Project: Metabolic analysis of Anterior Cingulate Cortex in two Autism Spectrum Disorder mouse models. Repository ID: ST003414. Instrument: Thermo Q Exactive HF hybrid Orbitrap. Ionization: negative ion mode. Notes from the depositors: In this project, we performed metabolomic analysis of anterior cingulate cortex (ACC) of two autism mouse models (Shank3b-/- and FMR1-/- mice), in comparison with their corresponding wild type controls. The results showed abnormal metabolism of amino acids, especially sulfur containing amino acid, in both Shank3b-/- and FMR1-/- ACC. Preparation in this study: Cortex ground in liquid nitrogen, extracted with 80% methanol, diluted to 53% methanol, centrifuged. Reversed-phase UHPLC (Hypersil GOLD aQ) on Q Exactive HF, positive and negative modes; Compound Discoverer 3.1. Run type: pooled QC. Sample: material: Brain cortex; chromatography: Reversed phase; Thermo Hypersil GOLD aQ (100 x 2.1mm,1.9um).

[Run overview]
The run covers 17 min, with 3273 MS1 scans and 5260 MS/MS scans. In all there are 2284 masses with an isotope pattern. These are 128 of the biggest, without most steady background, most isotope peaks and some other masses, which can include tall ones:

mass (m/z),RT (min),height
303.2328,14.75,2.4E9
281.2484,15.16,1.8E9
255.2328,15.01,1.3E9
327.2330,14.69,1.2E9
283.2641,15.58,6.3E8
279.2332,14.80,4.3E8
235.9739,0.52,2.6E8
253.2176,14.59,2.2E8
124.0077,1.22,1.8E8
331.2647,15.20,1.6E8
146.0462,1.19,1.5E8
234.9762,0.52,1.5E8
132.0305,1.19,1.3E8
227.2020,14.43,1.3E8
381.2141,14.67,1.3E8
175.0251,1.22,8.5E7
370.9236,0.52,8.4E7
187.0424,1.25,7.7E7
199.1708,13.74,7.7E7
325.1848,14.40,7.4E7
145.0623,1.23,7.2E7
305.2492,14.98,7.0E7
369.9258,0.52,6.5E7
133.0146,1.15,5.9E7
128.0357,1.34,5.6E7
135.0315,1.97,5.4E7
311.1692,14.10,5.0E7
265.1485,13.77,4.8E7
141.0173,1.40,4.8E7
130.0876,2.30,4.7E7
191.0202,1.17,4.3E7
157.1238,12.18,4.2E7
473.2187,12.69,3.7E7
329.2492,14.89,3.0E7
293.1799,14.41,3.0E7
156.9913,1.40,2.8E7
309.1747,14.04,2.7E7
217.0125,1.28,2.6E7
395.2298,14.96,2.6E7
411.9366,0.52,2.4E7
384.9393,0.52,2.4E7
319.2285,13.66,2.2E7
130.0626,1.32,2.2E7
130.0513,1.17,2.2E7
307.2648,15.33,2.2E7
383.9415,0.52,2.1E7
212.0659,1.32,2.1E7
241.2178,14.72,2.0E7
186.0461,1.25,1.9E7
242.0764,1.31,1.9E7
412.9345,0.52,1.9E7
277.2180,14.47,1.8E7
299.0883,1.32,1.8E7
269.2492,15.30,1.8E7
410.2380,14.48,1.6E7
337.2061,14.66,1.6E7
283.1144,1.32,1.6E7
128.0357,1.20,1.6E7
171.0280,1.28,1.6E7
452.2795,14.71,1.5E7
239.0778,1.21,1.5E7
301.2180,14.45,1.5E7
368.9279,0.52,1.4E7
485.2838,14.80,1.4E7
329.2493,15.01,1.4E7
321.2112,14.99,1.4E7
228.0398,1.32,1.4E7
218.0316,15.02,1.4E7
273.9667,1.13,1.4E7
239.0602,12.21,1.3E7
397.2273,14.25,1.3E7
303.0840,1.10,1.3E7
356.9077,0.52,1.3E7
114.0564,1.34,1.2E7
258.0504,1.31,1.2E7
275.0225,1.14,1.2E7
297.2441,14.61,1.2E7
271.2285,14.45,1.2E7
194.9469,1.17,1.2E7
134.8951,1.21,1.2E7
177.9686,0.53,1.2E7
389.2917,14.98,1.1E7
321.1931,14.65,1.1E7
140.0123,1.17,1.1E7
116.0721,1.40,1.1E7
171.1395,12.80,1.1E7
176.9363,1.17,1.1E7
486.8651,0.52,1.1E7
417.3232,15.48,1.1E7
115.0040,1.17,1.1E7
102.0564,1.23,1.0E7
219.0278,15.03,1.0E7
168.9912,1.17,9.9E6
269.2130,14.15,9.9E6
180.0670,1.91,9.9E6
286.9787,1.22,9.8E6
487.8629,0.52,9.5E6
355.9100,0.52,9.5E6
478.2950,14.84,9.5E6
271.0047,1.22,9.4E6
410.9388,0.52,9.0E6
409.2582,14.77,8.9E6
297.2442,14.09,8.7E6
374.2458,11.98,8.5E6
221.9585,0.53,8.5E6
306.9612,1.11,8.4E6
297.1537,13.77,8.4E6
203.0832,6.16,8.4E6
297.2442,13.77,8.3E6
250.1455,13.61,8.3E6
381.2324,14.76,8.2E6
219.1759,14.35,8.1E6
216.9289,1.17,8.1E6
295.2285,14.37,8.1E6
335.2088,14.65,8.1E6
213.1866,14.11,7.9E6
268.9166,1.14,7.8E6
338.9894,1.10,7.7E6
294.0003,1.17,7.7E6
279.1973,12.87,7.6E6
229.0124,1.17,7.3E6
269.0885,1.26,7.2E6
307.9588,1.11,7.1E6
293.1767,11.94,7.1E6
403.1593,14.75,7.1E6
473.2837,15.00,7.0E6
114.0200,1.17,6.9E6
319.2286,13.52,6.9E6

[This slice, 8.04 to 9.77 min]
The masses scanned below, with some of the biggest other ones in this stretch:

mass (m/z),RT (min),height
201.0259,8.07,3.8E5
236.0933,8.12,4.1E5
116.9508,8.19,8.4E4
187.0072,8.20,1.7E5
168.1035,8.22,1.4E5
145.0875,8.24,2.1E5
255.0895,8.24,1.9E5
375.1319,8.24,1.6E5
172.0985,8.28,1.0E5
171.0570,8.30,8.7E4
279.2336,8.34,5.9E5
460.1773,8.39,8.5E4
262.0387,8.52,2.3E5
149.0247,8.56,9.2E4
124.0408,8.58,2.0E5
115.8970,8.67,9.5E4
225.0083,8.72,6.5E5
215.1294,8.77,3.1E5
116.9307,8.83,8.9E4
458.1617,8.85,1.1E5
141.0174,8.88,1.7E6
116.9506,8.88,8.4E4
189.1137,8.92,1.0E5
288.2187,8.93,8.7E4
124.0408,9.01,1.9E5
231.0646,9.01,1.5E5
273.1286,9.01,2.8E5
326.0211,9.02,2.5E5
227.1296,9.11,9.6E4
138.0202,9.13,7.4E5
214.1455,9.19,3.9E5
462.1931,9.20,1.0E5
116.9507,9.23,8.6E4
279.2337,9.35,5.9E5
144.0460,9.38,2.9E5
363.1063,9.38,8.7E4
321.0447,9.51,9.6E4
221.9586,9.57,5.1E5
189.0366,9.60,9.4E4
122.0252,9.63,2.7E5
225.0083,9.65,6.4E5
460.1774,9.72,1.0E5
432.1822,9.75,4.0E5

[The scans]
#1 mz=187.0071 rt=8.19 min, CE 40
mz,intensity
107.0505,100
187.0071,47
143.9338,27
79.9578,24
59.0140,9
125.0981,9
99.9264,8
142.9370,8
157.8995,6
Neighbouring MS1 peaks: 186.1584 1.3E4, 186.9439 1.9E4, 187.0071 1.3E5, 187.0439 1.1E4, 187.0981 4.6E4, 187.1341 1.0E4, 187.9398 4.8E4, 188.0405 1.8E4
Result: Tentatively p-Cresol sulfate, Cc1ccc(OS(=O)(=O)O)cc1 (C7H8O4S, [M-H]-). Likely class: Organic sulfuric acids and derivatives.
Peak formulas, by exact mass:
  187.0071 = C7H7O4S- precursor
  107.0505 = C7H7O- (loss of SO3)
  59.0140 = C2H3O2-
Ranked candidates for C7H8O4S [M-H]-:
  p-Cresol sulfate, Cc1ccc(OS(=O)(=O)O)cc1 (70%)
  o-cresol sulfate, Cc1ccccc1OS(=O)(=O)O (5%)
  other (25%)

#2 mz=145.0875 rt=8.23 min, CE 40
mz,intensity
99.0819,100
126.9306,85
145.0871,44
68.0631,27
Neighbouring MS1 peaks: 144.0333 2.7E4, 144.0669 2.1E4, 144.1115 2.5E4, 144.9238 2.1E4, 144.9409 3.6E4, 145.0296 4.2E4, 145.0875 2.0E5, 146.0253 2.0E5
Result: Composition C7H13O3-; not identified further.
Peak formulas, by exact mass:
  145.0871 = C7H13O3- precursor
  99.0819 = C6H11O- (loss of CH2O2)

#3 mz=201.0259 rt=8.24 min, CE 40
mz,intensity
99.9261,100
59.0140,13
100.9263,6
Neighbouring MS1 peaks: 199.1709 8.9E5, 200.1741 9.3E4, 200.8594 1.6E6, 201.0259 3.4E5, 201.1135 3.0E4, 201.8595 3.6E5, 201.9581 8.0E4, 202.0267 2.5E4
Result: Reads as inorganic or metal-containing ion. The spectrum may be mixed.

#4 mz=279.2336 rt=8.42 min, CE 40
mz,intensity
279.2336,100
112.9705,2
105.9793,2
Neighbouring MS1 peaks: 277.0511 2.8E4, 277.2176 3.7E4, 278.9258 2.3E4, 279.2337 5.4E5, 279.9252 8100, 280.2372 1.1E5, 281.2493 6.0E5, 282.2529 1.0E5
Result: Best ion formula, uncertain: C18H31O2-. This scan alone may not settle the call.

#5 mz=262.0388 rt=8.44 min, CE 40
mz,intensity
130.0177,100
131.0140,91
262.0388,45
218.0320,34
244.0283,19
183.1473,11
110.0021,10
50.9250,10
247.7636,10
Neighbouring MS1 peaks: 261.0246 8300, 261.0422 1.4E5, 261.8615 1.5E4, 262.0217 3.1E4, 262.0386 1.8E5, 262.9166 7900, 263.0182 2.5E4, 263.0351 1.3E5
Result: Reads as metal adduct ion.

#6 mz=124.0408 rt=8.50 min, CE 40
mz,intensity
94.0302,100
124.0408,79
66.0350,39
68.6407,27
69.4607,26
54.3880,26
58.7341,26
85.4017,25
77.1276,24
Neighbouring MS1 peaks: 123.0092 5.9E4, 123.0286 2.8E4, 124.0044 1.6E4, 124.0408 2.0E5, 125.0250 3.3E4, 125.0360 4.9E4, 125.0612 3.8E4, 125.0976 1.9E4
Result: Likely formula C6H7NO2 ([M-H]-, ion C6H6NO2-).

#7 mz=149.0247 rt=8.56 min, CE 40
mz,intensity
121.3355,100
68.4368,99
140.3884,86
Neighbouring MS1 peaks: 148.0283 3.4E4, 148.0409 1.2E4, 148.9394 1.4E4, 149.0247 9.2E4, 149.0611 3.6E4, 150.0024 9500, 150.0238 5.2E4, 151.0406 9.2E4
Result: Composition C8H5O3-; not identified further. This scan alone may not settle the call. Much of the strong signal is not assigned to this ion.

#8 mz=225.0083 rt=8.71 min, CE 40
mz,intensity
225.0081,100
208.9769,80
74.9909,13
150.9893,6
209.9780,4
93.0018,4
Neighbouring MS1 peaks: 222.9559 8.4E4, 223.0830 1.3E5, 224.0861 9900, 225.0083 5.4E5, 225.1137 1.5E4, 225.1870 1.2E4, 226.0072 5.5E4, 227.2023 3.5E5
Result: Ranked ion formulas (unconfirmed): C6H9O7S-, score 0.46.

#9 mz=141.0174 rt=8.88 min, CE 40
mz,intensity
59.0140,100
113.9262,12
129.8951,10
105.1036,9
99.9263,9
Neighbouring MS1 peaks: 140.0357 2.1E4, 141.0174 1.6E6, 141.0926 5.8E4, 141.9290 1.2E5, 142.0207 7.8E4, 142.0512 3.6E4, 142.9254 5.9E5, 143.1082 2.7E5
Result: Unassigned.

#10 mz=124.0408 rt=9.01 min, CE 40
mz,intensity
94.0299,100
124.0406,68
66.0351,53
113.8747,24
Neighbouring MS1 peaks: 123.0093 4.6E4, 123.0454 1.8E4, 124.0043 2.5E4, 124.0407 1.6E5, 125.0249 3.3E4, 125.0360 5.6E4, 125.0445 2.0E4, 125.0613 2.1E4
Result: Likely formula C6H7NO2 ([M-H]-, ion C6H6NO2-).
Peak formulas, by exact mass:
  124.0406 = C6H6NO2- precursor
  94.0299 = C5H4NO- (loss of CH2O)
  66.0351 = C4H4N- (loss of C2H2O2)
Ranked candidates for C6H7NO2 [M-H]-:
  5-(hydroxymethyl)-1H-pyrrole-2-carbaldehyde, O=Cc1ccc(CO)[nH]1 (11%)
  2-hydroxy-1-(1H-pyrrol-2-yl)ethanone, O=C(CO)c1ccc[nH]1 (in silico) (7%)
  6-(hydroxymethyl)pyridin-3-ol, OCc1ccc(O)cn1 (5%)
  other (77%)

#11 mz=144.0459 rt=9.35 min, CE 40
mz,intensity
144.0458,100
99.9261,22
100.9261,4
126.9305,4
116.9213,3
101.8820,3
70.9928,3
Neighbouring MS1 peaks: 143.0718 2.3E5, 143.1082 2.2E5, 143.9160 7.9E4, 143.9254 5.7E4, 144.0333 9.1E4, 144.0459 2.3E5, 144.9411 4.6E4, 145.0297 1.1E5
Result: Best ion formula, uncertain: C9H6NO-. The spectrum may be mixed.

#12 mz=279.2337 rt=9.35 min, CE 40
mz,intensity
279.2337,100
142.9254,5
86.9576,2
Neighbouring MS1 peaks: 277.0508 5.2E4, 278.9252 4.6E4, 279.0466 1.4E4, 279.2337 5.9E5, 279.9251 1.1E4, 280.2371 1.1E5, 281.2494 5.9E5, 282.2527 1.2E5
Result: Best ion formula, uncertain: C18H31O2-. This scan alone may not settle the call.

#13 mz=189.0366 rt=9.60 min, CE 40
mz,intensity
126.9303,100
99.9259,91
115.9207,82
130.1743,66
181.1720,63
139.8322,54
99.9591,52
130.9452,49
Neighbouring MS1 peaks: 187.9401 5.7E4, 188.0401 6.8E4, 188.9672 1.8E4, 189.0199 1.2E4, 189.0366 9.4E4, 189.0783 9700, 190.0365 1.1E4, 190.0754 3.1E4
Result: Reads as inorganic or metal-containing ion.

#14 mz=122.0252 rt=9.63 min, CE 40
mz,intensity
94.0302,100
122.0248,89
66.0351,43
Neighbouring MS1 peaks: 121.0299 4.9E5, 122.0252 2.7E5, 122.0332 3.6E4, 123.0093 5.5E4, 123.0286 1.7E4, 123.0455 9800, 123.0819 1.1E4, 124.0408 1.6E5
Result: Likely formula C6H5NO2 ([M-H]-, ion C6H4NO2-).
Peak formulas, by exact mass:
  122.0248 = C6H4NO2- precursor
  94.0302 = C5H4NO- (loss of CO)
  66.0351 = C4H4N- (loss of C2O2)
Ranked candidates for C6H5NO2 [M-H]-:
  1H-pyrrole-2,5-dicarbaldehyde, O=Cc1ccc(C=O)[nH]1 (8%)
  1H-pyrrole-2,4-dicarbaldehyde, O=Cc1c[nH]c(C=O)c1 (5%)
  other (87%)

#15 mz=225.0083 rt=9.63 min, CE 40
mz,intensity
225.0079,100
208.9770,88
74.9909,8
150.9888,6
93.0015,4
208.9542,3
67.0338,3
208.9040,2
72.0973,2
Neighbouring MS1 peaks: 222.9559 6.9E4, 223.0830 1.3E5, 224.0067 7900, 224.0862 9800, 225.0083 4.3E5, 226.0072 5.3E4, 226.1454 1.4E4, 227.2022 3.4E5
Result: Ranked ion formulas (unconfirmed): C6H9O7S-, score 0.54. The first would be C6H10O7S as [M-H]-. If C6H9O7S-: peaks explained: 208.9770 C5H5O7S-, 93.0015 C2H5O2S-, 74.9909 C2H3OS-.

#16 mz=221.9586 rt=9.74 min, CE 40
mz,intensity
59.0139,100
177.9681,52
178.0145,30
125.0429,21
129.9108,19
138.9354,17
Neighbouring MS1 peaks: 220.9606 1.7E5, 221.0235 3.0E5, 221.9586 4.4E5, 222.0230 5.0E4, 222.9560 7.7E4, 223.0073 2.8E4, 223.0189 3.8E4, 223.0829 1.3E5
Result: Neutral losses: CO2 to 177.9681.

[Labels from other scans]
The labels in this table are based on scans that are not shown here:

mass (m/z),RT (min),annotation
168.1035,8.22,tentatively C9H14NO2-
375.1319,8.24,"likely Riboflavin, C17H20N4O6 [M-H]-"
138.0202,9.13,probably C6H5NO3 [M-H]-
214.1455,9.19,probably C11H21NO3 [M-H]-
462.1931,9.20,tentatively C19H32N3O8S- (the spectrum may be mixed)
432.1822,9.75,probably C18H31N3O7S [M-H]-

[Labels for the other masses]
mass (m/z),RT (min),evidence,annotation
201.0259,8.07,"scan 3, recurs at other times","probably an inorganic or metal-containing ion (perhaps background, or a peak's tail)"
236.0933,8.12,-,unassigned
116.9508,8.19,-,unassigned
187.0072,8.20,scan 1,"tentatively p-Cresol sulfate, C7H8O4S [M-H]-"
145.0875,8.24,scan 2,C7H13O3-
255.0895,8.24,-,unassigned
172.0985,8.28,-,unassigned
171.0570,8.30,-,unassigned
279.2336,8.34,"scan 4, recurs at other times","tentatively C18H31O2- (perhaps background, or a peak's tail)"
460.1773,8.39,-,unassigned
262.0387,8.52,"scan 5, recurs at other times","probably a metal adduct ion (perhaps background, or a peak's tail)"
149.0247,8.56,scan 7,probably C8H5O3- (the spectrum may be mixed)
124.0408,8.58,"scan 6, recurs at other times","probably C6H7NO2 [M-H]- (perhaps background, or a peak's tail)"
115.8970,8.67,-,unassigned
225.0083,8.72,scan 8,unassigned
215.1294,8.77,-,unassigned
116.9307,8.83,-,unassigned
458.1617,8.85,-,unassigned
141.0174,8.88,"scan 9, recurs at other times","unassigned (perhaps background, or a peak's tail)"
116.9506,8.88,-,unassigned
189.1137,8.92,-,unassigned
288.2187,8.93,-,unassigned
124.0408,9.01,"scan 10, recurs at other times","probably C6H7NO2 [M-H]- (perhaps background, or a peak's tail)"
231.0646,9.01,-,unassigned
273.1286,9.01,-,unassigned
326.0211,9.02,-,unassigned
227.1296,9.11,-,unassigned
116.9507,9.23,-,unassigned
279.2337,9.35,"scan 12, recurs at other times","tentatively C18H31O2- (perhaps background, or a peak's tail)"
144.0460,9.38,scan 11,tentatively C9H6NO- (the spectrum may be mixed)
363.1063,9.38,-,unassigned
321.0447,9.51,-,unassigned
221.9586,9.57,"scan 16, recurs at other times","unassigned (perhaps background, or a peak's tail)"
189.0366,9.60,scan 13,probably an inorganic or metal-containing ion
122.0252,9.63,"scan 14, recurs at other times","probably C6H5NO2 [M-H]- (perhaps background, or a peak's tail)"
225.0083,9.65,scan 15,unassigned
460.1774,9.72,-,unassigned